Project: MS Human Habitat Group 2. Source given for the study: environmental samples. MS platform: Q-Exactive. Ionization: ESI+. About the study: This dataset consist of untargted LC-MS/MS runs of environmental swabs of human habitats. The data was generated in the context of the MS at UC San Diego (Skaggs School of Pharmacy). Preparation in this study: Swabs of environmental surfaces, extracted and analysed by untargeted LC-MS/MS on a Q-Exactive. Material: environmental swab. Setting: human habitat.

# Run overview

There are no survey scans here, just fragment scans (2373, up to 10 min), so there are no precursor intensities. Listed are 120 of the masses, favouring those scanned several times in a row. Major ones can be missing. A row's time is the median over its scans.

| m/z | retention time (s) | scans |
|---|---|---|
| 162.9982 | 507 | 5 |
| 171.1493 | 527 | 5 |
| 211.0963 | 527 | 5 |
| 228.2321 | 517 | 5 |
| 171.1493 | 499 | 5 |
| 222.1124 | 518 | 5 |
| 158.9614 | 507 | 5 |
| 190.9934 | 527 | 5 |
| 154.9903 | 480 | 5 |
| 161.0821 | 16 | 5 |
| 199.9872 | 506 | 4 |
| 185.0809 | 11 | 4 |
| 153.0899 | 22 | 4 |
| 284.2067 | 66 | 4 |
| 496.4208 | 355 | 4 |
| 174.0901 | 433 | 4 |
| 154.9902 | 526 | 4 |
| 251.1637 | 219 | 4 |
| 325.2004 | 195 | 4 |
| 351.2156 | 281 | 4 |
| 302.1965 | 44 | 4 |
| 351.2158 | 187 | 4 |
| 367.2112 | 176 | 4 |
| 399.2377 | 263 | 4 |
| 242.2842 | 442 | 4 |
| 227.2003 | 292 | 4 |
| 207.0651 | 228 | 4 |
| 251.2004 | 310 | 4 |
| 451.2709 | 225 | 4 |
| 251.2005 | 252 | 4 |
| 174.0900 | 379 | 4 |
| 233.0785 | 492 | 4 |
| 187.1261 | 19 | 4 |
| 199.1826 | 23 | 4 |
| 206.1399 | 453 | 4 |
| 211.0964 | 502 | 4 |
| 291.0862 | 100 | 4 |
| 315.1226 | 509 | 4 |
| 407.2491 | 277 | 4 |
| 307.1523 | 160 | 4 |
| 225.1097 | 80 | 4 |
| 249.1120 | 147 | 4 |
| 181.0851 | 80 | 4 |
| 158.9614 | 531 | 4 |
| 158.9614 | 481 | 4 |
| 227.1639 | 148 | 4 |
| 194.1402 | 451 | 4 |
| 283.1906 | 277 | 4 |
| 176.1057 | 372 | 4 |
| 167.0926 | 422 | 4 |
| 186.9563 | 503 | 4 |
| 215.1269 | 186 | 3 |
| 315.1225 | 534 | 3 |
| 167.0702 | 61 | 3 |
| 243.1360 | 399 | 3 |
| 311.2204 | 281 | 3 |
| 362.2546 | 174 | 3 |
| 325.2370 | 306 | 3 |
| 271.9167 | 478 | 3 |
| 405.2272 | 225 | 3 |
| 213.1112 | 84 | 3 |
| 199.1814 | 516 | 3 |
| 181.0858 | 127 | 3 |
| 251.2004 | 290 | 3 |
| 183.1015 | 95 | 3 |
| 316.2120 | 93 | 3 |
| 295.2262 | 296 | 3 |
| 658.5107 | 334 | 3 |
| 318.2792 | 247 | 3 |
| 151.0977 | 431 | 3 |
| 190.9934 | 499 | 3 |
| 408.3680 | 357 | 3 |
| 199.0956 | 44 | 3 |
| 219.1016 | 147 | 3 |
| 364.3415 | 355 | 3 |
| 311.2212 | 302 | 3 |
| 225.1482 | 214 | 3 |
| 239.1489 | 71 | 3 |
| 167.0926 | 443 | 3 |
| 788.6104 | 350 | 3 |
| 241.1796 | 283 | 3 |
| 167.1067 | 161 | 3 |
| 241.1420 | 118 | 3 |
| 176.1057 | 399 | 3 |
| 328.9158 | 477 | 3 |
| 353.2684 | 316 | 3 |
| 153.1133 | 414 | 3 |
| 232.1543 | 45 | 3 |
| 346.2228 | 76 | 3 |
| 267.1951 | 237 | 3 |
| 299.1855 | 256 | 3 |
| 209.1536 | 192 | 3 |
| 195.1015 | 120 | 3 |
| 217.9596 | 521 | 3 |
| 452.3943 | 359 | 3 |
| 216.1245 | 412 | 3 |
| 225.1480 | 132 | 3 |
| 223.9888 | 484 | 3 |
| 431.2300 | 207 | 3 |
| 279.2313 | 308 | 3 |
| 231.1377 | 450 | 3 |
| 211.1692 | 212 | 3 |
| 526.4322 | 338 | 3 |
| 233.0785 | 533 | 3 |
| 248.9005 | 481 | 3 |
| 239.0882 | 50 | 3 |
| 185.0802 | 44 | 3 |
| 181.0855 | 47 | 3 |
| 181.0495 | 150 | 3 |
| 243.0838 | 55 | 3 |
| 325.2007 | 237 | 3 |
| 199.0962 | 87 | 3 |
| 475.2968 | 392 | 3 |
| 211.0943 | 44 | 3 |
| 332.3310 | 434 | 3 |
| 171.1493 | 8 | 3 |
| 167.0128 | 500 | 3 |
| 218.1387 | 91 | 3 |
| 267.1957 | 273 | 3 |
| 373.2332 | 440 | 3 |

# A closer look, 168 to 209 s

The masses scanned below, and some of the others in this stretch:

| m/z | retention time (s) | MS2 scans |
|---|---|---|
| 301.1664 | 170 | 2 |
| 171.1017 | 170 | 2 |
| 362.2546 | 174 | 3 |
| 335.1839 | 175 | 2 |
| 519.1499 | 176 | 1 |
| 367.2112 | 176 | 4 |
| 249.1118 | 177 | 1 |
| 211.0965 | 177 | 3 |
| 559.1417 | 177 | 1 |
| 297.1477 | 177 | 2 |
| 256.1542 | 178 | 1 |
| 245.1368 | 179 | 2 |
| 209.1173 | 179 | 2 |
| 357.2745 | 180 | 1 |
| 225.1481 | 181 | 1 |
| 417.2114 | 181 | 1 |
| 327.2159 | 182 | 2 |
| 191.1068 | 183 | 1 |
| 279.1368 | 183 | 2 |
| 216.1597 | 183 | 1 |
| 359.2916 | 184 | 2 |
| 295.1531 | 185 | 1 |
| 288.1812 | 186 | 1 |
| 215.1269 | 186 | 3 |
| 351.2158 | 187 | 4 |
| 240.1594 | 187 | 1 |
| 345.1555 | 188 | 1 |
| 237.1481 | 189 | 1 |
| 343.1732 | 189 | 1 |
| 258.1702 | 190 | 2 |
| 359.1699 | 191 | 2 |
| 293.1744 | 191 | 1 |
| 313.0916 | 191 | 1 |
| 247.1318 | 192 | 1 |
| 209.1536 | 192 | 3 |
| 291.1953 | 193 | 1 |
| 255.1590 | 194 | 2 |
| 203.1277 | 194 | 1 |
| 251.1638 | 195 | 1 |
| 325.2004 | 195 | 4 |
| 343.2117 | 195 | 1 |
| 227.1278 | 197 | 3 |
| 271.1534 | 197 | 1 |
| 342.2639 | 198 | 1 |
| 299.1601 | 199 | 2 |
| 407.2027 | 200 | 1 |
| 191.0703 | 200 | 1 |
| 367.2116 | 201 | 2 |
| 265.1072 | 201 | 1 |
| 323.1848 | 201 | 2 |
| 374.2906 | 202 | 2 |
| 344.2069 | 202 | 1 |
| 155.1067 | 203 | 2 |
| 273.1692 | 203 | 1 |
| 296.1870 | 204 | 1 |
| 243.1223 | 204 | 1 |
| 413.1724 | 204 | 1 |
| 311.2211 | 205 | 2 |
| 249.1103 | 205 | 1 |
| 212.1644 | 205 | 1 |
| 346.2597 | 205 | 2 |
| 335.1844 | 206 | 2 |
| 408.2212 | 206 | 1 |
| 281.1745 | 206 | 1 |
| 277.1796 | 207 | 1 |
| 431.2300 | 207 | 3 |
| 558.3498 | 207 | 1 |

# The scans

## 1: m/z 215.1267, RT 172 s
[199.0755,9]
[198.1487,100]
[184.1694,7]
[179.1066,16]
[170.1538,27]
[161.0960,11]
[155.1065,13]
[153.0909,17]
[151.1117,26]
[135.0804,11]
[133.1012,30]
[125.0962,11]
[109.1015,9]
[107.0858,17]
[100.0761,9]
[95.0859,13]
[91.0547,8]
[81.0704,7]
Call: Ion C11H19O4+, likely [M+H]+ of C11H18O4; structure open. Estimated probability 0.87.
Annotated peaks: m/z 81.0704 C6H9+ (C5H10O4 lost); m/z 91.0547 C7H7+; m/z 95.0859 C7H11+ (C4H8O4 lost); m/z 107.0858 C8H11+ (C3H8O4 lost); m/z 109.1015 C8H13+ (C3H6O4 lost); m/z 133.1012 C10H13+; m/z 135.0804 C9H11O+; m/z 151.1117 C10H15O+ (CH2O2 + H2O lost); m/z 153.0909 C9H13O2+ (C2H6O2 lost); m/z 155.1065 C9H15O2+ (C2H4O2 lost); m/z 161.0960 C11H13O+ (3 H2O lost); m/z 179.1066 C11H15O2+ (2 H2O lost)

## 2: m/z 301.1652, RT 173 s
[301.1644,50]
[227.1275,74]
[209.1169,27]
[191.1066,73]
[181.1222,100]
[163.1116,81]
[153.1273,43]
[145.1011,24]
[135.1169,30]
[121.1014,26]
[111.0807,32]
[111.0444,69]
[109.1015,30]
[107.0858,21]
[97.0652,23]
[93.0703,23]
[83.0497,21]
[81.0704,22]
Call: Tentative composition C15H25O6+. Estimated probability 0.88.
Annotated peaks: m/z 81.0704 C6H9+; m/z 83.0497 C5H7O+; m/z 93.0703 C7H9+; m/z 97.0652 C6H9O+; m/z 107.0858 C8H11+ (C7H14O6 lost); m/z 109.1015 C8H13+ (C7H12O6 lost); m/z 111.0444 C6H7O2+ (C9H18O4 lost); m/z 111.0807 C7H11O+ (C8H14O5 lost); m/z 121.1014 C9H13+ (C6H12O6 lost); m/z 135.1169 C10H15+ (C5H10O6 lost); m/z 145.1011 C11H13+; m/z 153.1273 C10H17O+ (C5H8O5 lost); m/z 163.1116 C11H15O+ (C4H10O5 lost); m/z 181.1222 C11H17O2+ (C4H8O4 lost); m/z 191.1066 C12H15O2+; m/z 209.1169 C12H17O3+ (C3H8O3 lost); m/z 227.1275 C12H19O4+ (C3H6O2 lost); m/z 301.1644 precursor

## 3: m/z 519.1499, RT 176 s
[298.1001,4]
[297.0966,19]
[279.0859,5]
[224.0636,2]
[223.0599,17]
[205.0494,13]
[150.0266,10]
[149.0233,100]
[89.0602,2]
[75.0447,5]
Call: Tentative composition C25H27O12+. Estimated probability 0.65.
Annotated peaks: m/z 75.0447 C3H7O2+; m/z 149.0233 C8H5O3+; m/z 205.0494 C11H9O4+; m/z 223.0599 C11H11O5+; m/z 279.0859 C14H15O6+; m/z 297.0966 C14H17O7+

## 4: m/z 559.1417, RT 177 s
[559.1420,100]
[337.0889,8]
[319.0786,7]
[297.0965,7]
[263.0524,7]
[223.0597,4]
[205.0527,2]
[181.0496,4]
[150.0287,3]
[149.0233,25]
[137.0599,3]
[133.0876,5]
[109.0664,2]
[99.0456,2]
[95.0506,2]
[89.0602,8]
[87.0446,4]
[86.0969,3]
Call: Fragments with one fitting formula: 89.0602 C4H9O2+, 87.0446 C4H7O2+, 86.0969 C5H12N+. Commonly read as 89.0602 (polyethylene glycol unit), though other structures fit.

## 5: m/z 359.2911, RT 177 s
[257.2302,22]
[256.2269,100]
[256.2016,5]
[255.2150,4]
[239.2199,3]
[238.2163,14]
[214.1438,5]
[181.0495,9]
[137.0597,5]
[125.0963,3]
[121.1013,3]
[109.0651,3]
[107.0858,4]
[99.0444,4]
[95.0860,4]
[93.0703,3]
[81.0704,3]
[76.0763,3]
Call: Tentative formulas, best first: C19H39N2O4+, score 0.16.

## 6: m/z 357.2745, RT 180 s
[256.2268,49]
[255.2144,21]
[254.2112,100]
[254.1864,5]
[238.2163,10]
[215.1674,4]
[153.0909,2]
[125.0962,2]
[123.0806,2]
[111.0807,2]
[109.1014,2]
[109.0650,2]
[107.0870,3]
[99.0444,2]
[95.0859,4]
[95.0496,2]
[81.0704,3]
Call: Tentative formulas, best first: C19H37N2O4+, score 0.32.

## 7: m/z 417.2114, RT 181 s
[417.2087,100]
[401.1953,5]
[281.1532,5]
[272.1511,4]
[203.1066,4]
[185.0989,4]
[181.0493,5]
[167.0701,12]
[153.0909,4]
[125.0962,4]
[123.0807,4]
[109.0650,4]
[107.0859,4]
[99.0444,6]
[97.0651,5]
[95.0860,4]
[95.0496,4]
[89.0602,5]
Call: Fragments with one fitting formula: 109.0650 C7H9O+, 107.0859 C8H11+, 99.0444 C5H7O2+, 97.0651 C6H9O+, 95.0860 C7H11+, 95.0496 C6H7O+, 89.0602 C4H9O2+. Commonly read as 89.0602 (polyethylene glycol unit), though other structures fit.

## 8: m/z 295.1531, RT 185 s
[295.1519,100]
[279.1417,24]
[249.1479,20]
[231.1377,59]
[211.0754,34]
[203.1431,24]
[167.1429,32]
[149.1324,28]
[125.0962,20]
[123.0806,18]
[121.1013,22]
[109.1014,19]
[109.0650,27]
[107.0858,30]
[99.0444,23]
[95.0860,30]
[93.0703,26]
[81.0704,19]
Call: Precursor loses CH2O2 to 249.1479, CH2O2 + H2O to 231.1377. Tentative formulas, best first: C16H23O5+, score 0.89. If right, neutral C16H22O5, [M+H]+. Under C16H23O5+: fragments: 249.1479 C15H21O3+, 231.1377 C15H19O2+, 211.0754 C14H11O2+, 203.1431 C14H19O+, 167.1429 C11H19O+, 149.1324 C11H17+, 121.1013 C9H13+, 109.1014 C8H13+, 109.0650 C7H9O+, 107.0858 C8H11+, 99.0444 C5H7O2+, 95.0860 C7H11+, 93.0703 C7H9+, 81.0704 C6H9+.

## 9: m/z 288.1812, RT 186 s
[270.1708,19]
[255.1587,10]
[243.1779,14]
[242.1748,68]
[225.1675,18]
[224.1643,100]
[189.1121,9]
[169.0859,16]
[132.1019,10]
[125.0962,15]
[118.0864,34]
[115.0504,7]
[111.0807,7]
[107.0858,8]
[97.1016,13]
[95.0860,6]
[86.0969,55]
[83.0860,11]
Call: Ion C14H26NO5+, likely [M+H]+ of C14H25NO5; structure open. Estimated probability 0.99. Likely class: Carboxylic acids and derivatives.
Annotated peaks: m/z 83.0860 C6H11+; m/z 86.0969 C5H12N+; m/z 95.0860 C7H11+ (C7H15NO5 lost); m/z 97.1016 C7H13+ (C7H13NO5 lost); m/z 107.0858 C8H11+ (C6H15NO5 lost); m/z 111.0807 C7H11O+ (C7H15NO4 lost); m/z 118.0864 C5H12NO2+ (C9H14O3 lost); m/z 132.1019 C6H14NO2+ (C8H12O3 lost); m/z 169.0859 C9H13O3+ (C5H13NO2 lost); m/z 189.1121 C9H17O4+ (C5H9NO lost); m/z 224.1643 C13H22NO2+ (CH2O2 + H2O lost); m/z 242.1748 C13H24NO3+ (CH2O2 lost); m/z 270.1708 C14H24NO4+ (H2O lost)

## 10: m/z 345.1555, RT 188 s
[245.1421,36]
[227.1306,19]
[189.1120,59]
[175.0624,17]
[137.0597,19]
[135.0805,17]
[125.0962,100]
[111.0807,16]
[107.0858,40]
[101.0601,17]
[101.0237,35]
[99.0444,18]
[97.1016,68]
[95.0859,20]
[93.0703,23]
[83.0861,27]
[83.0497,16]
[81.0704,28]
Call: Tentative formulas, best first: C17H21N4O4+, score 0.65. If right, neutral C17H20N4O4, [M+H]+. Under C17H21N4O4+: fragments: 189.1120 C9H17O4+, 175.0624 C8H7N4O+, 137.0597 C8H9O2+, 135.0805 C9H11O+, 111.0807 C7H11O+, 107.0858 C8H11+, 101.0601 C5H9O2+, 101.0237 C4H5O3+, 99.0444 C5H7O2+, 97.1016 C7H13+, 95.0859 C7H11+, 93.0703 C7H9+, 83.0861 C6H11+, 83.0497 C5H7O+, 81.0704 C6H9+.

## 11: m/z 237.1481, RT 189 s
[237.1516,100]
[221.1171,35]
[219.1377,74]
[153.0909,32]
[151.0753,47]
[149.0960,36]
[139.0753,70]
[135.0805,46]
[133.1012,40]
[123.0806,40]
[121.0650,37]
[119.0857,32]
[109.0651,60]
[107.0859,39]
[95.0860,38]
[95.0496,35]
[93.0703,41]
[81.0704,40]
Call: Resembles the [M+H-2H2O]+ spectrum of Dihydroartemisinin (CC1CCC2C(C)C(O)OC3OC4(C)CCC1C32OO4, m/z 249.1485); the precursor differs by -C. (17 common, 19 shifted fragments) Ion formula C14H21O3+. The scaffold is a hypothesis.
Annotated peaks: m/z 81.0704 C6H9+ (C8H12O3 lost); m/z 93.0703 C7H9+ (C7H12O3 lost); m/z 95.0496 C6H7O+ (C8H14O2 lost); m/z 95.0860 C7H11+ (C7H10O3 lost); m/z 107.0859 C8H11+ (C6H10O3 lost); m/z 109.0651 C7H9O+ (C7H12O2 lost); m/z 119.0857 C9H11+ (C5H10O3 lost); m/z 121.0650 C8H9O+ (C6H12O2 lost); m/z 133.1012 C10H13+ (C4H8O3 lost); m/z 135.0805 C9H11O+ (C5H10O2 lost); m/z 139.0753 C8H11O2+ (C6H10O lost); m/z 149.0960 C10H13O+ (C4H8O2 lost); m/z 151.0753 C9H11O2+ (C5H10O lost); m/z 219.1377 C14H19O2+ (H2O lost); m/z 237.1516 precursor

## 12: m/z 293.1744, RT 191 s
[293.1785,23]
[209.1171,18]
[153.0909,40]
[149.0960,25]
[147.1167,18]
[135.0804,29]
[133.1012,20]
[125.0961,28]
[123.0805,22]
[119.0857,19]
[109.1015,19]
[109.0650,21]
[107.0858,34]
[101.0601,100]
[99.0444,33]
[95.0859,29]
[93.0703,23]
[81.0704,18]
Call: The ion is C17H25O4+. Estimated probability 0.99.
Annotated peaks: m/z 81.0704 C6H9+; m/z 93.0703 C7H9+; m/z 95.0859 C7H11+ (C10H14O4 lost); m/z 99.0444 C5H7O2+ (C12H18O2 lost); m/z 101.0601 C5H9O2+ (C12H16O2 lost); m/z 107.0858 C8H11+ (C9H14O4 lost); m/z 109.0650 C7H9O+ (C10H16O3 lost); m/z 109.1015 C8H13+ (C9H12O4 lost); m/z 119.0857 C9H11+ (C8H14O4 lost); m/z 133.1012 C10H13+ (C7H12O4 lost); m/z 135.0804 C9H11O+ (C8H14O3 lost); m/z 147.1167 C11H15+ (C6H10O4 lost); m/z 149.0960 C10H13O+ (C7H12O3 lost); m/z 153.0909 C9H13O2+ (C8H12O2 lost); m/z 209.1171 C12H17O3+ (C5H8O lost); m/z 293.1785 precursor

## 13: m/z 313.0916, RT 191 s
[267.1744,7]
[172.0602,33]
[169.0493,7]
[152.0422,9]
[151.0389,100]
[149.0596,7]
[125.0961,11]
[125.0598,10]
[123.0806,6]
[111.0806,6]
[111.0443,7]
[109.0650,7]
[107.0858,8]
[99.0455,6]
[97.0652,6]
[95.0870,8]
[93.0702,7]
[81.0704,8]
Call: The ion is C14H17O8+. Estimated probability 0.98.
Annotated peaks: m/z 81.0704 C6H9+; m/z 93.0702 C7H9+; m/z 97.0652 C6H9O+; m/z 107.0858 C8H11+; m/z 109.0650 C7H9O+; m/z 111.0443 C6H7O2+; m/z 111.0806 C7H11O+; m/z 125.0598 C7H9O2+ (C7H8O6 lost); m/z 149.0596 C9H9O2+ (C5H8O6 lost); m/z 151.0389 C8H7O3+ (C6H10O5 lost); m/z 169.0493 C8H9O4+ (C6H8O4 lost)

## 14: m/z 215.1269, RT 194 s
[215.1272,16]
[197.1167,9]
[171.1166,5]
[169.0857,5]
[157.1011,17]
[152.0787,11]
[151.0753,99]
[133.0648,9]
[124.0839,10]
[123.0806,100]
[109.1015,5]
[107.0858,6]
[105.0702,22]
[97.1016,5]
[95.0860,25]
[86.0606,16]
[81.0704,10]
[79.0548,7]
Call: Ion C11H19O4+, likely [M+H]+ of C11H18O4; structure open. Estimated probability 0.92.
Annotated peaks: m/z 79.0548 C6H7+ (C5H12O4 lost); m/z 81.0704 C6H9+ (C5H10O4 lost); m/z 95.0860 C7H11+ (C4H8O4 lost); m/z 97.1016 C7H13+ (C4H6O4 lost); m/z 105.0702 C8H9+; m/z 107.0858 C8H11+ (C3H8O4 lost); m/z 109.1015 C8H13+ (C3H6O4 lost); m/z 133.0648 C9H9O+; m/z 151.0753 C9H11O2+; m/z 169.0857 C9H13O3+ (C2H6O lost); m/z 197.1167 C11H17O3+ (H2O lost); m/z 215.1272 precursor

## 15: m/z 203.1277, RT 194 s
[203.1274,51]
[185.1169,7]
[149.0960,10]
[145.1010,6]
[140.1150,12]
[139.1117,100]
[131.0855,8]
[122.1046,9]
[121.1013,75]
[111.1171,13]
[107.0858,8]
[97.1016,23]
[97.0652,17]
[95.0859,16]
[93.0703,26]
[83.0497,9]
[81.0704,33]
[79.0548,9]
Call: Ion C10H19O4+, likely [M+H]+ of C10H18O4; structure open. Estimated probability 0.98.
Annotated peaks: m/z 79.0548 C6H7+; m/z 81.0704 C6H9+ (C4H10O4 lost); m/z 83.0497 C5H7O+ (C5H12O3 lost); m/z 93.0703 C7H9+; m/z 95.0859 C7H11+ (C3H8O4 lost); m/z 97.0652 C6H9O+ (C4H10O3 lost); m/z 97.1016 C7H13+ (C3H6O4 lost); m/z 107.0858 C8H11+; m/z 111.1171 C8H15+ (C2H4O4 lost); m/z 121.1013 C9H13+; m/z 131.0855 C10H11+; m/z 139.1117 C9H15O+ (CH2O2 + H2O lost); m/z 149.0960 C10H13O+ (3 H2O lost); m/z 185.1169 C10H17O3+ (H2O lost); m/z 203.1274 precursor
Candidates for C10H18O4 [M+H]+, with the chance of each: Sebacic acid, O=C(O)CCCCCCCCC(=O)O 0.39; other 0.61

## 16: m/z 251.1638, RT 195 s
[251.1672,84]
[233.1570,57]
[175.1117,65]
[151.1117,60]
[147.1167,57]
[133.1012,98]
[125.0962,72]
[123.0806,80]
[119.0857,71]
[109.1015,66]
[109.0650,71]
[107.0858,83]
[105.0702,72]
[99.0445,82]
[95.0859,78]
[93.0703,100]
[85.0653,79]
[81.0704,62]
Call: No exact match. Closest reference: 5-hydroxyculmorin, CC1(C)C(O)CCC2(C)C3C(O)CC2(C)C(O)C31 ([M+H-2H2O]+ 219.1743), shifted by +31.9898 (+O2). (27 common, 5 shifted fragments) Ion formula C15H23O3+. The formula is firmer than the structure.
Annotated peaks: m/z 81.0704 C6H9+ (C9H14O3 lost); m/z 85.0653 C5H9O+ (C10H14O2 lost); m/z 93.0703 C7H9+ (C8H14O3 lost); m/z 95.0859 C7H11+ (C8H12O3 lost); m/z 99.0445 C5H7O2+ (C10H16O lost); m/z 105.0702 C8H9+ (C7H14O3 lost); m/z 107.0858 C8H11+ (C7H12O3 lost); m/z 109.0650 C7H9O+ (C8H14O2 lost); m/z 109.1015 C8H13+ (C7H10O3 lost); m/z 119.0857 C9H11+ (C6H12O3 lost); m/z 133.1012 C10H13+ (C5H10O3 lost); m/z 147.1167 C11H15+ (C4H8O3 lost); m/z 251.1672 precursor

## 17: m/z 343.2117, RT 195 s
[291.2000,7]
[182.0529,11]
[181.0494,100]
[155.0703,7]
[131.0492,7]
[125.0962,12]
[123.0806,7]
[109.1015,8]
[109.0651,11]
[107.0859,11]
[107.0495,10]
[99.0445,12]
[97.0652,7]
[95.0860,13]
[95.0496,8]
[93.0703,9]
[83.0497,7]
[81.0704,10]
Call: The ion is C18H31O6+. Another ion of the same compound would help confirm this. Estimated probability 0.92.
Annotated peaks: m/z 81.0704 C6H9+; m/z 83.0497 C5H7O+; m/z 93.0703 C7H9+; m/z 95.0496 C6H7O+; m/z 95.0860 C7H11+; m/z 97.0652 C6H9O+; m/z 99.0445 C5H7O2+; m/z 107.0495 C7H7O+; m/z 107.0859 C8H11+; m/z 109.0651 C7H9O+; m/z 109.1015 C8H13+; m/z 131.0492 C9H7O+; m/z 155.0703 C8H11O3+ (C10H20O3 lost); m/z 181.0494 C9H9O4+

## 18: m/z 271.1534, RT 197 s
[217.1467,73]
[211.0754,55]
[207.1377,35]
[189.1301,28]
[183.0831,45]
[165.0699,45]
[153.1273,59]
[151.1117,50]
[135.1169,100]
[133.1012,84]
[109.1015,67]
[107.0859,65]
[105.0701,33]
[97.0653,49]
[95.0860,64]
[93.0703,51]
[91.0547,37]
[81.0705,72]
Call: Tentative composition C14H23O5+. Estimated probability 0.80.
Annotated peaks: m/z 81.0705 C6H9+ (C8H14O5 lost); m/z 91.0547 C7H7+ (C7H16O5 lost); m/z 93.0703 C7H9+ (C7H14O5 lost); m/z 95.0860 C7H11+ (C7H12O5 lost); m/z 97.0653 C6H9O+ (C8H14O4 lost); m/z 105.0701 C8H9+ (C6H14O5 lost); m/z 107.0859 C8H11+ (C6H12O5 lost); m/z 109.1015 C8H13+ (C6H10O5 lost); m/z 133.1012 C10H13+ (C4H10O5 lost); m/z 135.1169 C10H15+ (C4H8O5 lost); m/z 151.1117 C10H15O+ (C4H8O4 lost); m/z 153.1273 C10H17O+ (C4H6O4 lost); m/z 207.1377 C13H19O2+ (CH2O2 + H2O lost)

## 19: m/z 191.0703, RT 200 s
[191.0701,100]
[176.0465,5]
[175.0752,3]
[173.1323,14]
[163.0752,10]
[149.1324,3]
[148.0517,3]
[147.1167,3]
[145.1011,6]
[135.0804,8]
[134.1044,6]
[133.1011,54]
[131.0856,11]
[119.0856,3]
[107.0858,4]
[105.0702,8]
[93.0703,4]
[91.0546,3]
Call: The ion is C11H11O3+.

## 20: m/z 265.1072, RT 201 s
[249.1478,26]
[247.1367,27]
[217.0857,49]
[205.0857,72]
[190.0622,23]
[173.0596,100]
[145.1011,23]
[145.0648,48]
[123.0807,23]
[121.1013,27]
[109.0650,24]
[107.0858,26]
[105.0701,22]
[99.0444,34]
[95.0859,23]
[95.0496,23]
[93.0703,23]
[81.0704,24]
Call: Ion C14H17O5+, likely [M+H]+ of C14H16O5; structure open. Estimated probability 0.84.
Annotated peaks: m/z 81.0704 C6H9+ (C8H8O5 lost); m/z 93.0703 C7H9+ (C7H8O5 lost); m/z 95.0496 C6H7O+ (C8H10O4 lost); m/z 95.0859 C7H11+ (C7H6O5 lost); m/z 99.0444 C5H7O2+ (C9H10O3 lost); m/z 105.0701 C8H9+ (C6H8O5 lost); m/z 107.0858 C8H11+ (C6H6O5 lost); m/z 109.0650 C7H9O+ (C7H8O4 lost); m/z 121.1013 C9H13+ (C5H4O5 lost); m/z 145.0648 C10H9O+ (C4H8O4 lost); m/z 145.1011 C11H13+ (C3H4O5 lost); m/z 173.0596 C11H9O2+ (C3H8O3 lost); m/z 190.0622 C11H10O3+•; m/z 205.0857 C12H13O3+ (C2H4O2 lost); m/z 217.0857 C13H13O3+ (CH4O2 lost)

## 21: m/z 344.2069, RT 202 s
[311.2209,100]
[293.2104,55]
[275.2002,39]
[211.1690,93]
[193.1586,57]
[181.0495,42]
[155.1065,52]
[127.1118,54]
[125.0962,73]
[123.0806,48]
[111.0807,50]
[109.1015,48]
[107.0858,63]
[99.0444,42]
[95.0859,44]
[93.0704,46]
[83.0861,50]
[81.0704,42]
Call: Tentative composition C17H30NO6+. Estimated probability 0.76.
Annotated peaks: m/z 81.0704 C6H9+; m/z 83.0861 C6H11+; m/z 93.0704 C7H9+; m/z 95.0859 C7H11+; m/z 99.0444 C5H7O2+; m/z 107.0858 C8H11+; m/z 109.1015 C8H13+; m/z 111.0807 C7H11O+; m/z 127.1118 C8H15O+; m/z 155.1065 C9H15O2+ (C8H15NO4 lost); m/z 181.0495 C9H9O4+; m/z 193.1586 C13H21O+ (C4H9NO5 lost); m/z 211.1690 C13H23O2+ (C4H7NO4 lost)

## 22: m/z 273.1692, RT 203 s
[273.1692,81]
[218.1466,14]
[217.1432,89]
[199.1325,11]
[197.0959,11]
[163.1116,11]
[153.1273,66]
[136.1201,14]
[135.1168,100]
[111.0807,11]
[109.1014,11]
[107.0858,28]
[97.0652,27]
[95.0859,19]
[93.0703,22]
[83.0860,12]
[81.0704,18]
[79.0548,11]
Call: Ion C14H25O5+, likely [M+H]+ of C14H24O5; structure open. Estimated probability 0.85.
Annotated peaks: m/z 79.0548 C6H7+ (C8H18O5 lost); m/z 81.0704 C6H9+ (C8H16O5 lost); m/z 83.0860 C6H11+ (C8H14O5 lost); m/z 93.0703 C7H9+ (C7H16O5 lost); m/z 95.0859 C7H11+ (C7H14O5 lost); m/z 97.0652 C6H9O+ (C8H16O4 lost); m/z 107.0858 C8H11+ (C6H14O5 lost); m/z 109.1014 C8H13+ (C6H12O5 lost); m/z 111.0807 C7H11O+ (C7H14O4 lost); m/z 135.1168 C10H15+ (C4H10O5 lost); m/z 153.1273 C10H17O+ (C4H8O4 lost); m/z 163.1116 C11H15O+; m/z 199.1325 C11H19O3+ (C3H6O2 lost); m/z 217.1432 C11H21O4+ (C3H4O lost); m/z 273.1692 precursor

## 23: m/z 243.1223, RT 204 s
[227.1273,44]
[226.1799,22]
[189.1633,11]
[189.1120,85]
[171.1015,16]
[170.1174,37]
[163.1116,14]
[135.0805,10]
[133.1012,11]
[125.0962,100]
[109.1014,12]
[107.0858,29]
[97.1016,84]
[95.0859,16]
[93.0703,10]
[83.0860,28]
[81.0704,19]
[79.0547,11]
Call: The ion is C12H19O5+. Estimated probability 0.97.
Annotated peaks: m/z 79.0547 C6H7+ (C6H12O5 lost); m/z 81.0704 C6H9+ (C6H10O5 lost); m/z 83.0860 C6H11+ (C6H8O5 lost); m/z 93.0703 C7H9+ (C5H10O5 lost); m/z 95.0859 C7H11+ (C5H8O5 lost); m/z 97.1016 C7H13+ (C5H6O5 lost); m/z 107.0858 C8H11+ (C4H8O5 lost); m/z 109.1014 C8H13+ (C4H6O5 lost); m/z 133.1012 C10H13+ (C2H6O5 lost); m/z 135.0805 C9H11O+ (C3H8O4 lost); m/z 163.1116 C11H15O+ (CH4O4 lost); m/z 171.1015 C9H15O3+ (C3H4O2 lost); m/z 189.1120 C9H17O4+ (C3H2O lost)

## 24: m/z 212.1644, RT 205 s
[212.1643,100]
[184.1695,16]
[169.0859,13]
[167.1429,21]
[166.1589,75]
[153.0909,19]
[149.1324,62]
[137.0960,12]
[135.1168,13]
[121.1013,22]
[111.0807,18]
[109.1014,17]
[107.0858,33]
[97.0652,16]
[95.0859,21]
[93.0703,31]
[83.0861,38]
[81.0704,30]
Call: The ion is C12H22NO2+. Estimated probability 1.00.
Annotated peaks: m/z 81.0704 C6H9+ (C6H13NO2 lost); m/z 83.0861 C6H11+ (C6H11NO2 lost); m/z 93.0703 C7H9+ (C5H13NO2 lost); m/z 95.0859 C7H11+ (C5H11NO2 lost); m/z 97.0652 C6H9O+ (C6H13NO lost); m/z 107.0858 C8H11+ (C4H11NO2 lost); m/z 109.1014 C8H13+ (C4H9NO2 lost); m/z 111.0807 C7H11O+ (C5H11NO lost); m/z 121.1013 C9H13+ (C3H9NO2 lost); m/z 135.1168 C10H15+ (C2H7NO2 lost); m/z 137.0960 C9H13O+ (C3H9NO lost); m/z 149.1324 C11H17+ (CH5NO2 lost); m/z 153.0909 C9H13O2+ (C3H9N lost); m/z 166.1589 C11H20N+ (CH2O2 lost); m/z 167.1429 C11H19O+ (CH3NO lost); m/z 184.1695 C11H22NO+ (CO lost); m/z 212.1643 precursor

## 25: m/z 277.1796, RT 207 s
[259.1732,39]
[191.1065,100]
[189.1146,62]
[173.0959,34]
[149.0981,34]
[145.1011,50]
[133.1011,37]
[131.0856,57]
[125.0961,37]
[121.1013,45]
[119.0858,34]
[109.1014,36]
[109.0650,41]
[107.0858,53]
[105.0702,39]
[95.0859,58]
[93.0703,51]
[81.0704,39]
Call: The ion is C17H25O3+. Estimated probability 0.99.
Annotated peaks: m/z 81.0704 C6H9+ (C11H16O3 lost); m/z 93.0703 C7H9+ (C10H16O3 lost); m/z 95.0859 C7H11+ (C10H14O3 lost); m/z 105.0702 C8H9+ (C9H16O3 lost); m/z 107.0858 C8H11+ (C9H14O3 lost); m/z 109.0650 C7H9O+ (C10H16O2 lost); m/z 109.1014 C8H13+ (C9H12O3 lost); m/z 119.0858 C9H11+ (C8H14O3 lost); m/z 121.1013 C9H13+ (C8H12O3 lost); m/z 131.0856 C10H11+ (C7H14O3 lost); m/z 133.1011 C10H13+ (C7H12O3 lost); m/z 145.1011 C11H13+ (C6H12O3 lost); m/z 173.0959 C12H13O+ (C5H12O2 lost); m/z 191.1065 C12H15O2+ (C5H10O lost)

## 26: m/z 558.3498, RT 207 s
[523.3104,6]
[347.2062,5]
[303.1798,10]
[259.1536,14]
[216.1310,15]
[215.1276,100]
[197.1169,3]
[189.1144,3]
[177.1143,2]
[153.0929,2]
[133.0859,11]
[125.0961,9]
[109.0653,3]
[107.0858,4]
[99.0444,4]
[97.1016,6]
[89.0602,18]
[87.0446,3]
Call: Ion C25H52NO12+, likely [M+NH4]+ of C25H48O12; structure open. Estimated probability 0.93.
Annotated peaks: m/z 89.0602 C4H9O2+; m/z 97.1016 C7H13+; m/z 133.0859 C6H13O3+; m/z 215.1276 C11H19O4+; m/z 259.1536 C13H23O5+; m/z 303.1798 C15H27O6+; m/z 523.3104 C25H47O11+ (H2O + NH3 lost)
Candidates for C25H48O12 [M+NH4]+, with the chance of each: O=C(O)CCCCCCCC(=O)OCCOCCOCCOCCOCCOCCOCCOCCO (in silico) 0.09; O=C(CCCCCCCC(=O)OCCOCCOCCOCCO)OCCOCCOCCOCCO (in silico) 0.04; other 0.87

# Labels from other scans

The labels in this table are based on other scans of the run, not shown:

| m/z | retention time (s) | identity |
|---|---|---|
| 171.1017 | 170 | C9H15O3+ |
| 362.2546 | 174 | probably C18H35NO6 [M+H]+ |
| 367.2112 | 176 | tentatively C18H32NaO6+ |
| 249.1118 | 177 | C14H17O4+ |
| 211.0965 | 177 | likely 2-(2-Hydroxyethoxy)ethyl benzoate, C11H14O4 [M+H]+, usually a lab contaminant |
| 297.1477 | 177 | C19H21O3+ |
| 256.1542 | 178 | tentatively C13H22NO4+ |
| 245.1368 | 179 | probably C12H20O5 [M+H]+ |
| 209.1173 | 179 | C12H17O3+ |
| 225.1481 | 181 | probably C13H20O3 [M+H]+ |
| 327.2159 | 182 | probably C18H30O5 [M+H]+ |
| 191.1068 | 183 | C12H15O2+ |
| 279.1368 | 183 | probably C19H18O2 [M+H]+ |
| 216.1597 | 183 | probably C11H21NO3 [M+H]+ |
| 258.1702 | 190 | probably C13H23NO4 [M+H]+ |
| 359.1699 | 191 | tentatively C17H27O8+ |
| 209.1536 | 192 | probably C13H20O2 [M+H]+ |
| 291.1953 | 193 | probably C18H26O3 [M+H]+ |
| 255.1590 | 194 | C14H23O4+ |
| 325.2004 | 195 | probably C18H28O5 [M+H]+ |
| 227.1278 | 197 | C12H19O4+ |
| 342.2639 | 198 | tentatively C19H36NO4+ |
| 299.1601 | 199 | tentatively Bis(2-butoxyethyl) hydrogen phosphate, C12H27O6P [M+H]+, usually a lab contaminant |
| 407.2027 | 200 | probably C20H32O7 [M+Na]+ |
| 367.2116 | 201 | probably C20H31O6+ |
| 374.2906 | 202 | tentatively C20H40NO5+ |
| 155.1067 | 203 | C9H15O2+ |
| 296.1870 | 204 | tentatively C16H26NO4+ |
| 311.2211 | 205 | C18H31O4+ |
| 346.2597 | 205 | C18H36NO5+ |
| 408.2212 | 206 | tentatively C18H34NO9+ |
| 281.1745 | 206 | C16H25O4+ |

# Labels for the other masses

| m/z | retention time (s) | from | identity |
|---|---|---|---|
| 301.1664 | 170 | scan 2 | tentatively C15H25O6+ |
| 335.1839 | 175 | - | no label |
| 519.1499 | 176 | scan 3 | tentatively C25H27O12+ |
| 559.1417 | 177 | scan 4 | no label |
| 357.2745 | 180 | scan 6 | no label |
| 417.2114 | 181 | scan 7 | no label |
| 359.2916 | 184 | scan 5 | no label |
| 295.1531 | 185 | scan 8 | no label |
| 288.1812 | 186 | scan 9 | probably C14H25NO5 [M+H]+ |
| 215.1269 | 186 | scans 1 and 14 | probably C11H18O4 [M+H]+ |
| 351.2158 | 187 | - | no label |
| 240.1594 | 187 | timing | probably [M+H-H2O]+ of the molecule that gives 258.1702 (C13H23NO4) |
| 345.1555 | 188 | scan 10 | no label |
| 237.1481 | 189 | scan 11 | C14H21O3+ |
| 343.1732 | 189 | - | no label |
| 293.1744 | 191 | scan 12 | C17H25O4+ |
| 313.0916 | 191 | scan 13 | C14H17O8+ |
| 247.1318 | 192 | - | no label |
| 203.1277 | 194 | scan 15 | probably C10H18O4 [M+H]+ |
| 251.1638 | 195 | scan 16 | C15H23O3+ |
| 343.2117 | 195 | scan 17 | probably C18H31O6+ |
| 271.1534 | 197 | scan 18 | tentatively C14H23O5+ |
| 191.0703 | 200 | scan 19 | probably C11H11O3+ |
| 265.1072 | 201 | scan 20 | probably C14H16O5 [M+H]+ |
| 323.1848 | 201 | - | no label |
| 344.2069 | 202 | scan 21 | tentatively C17H30NO6+ |
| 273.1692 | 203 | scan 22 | probably C14H24O5 [M+H]+ |
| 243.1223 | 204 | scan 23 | C12H19O5+ |
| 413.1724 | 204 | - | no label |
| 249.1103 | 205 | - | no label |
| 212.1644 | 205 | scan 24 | C12H22NO2+ |
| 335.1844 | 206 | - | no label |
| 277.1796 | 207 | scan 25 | C17H25O3+ |
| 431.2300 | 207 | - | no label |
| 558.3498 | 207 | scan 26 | probably C25H48O12 [M+NH4]+ |

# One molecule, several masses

- At 190 s, 2 masses probably come from one molecule, C13H23NO4: 258.1702 [M+H]+ and 240.1594 [M+H-H2O]+.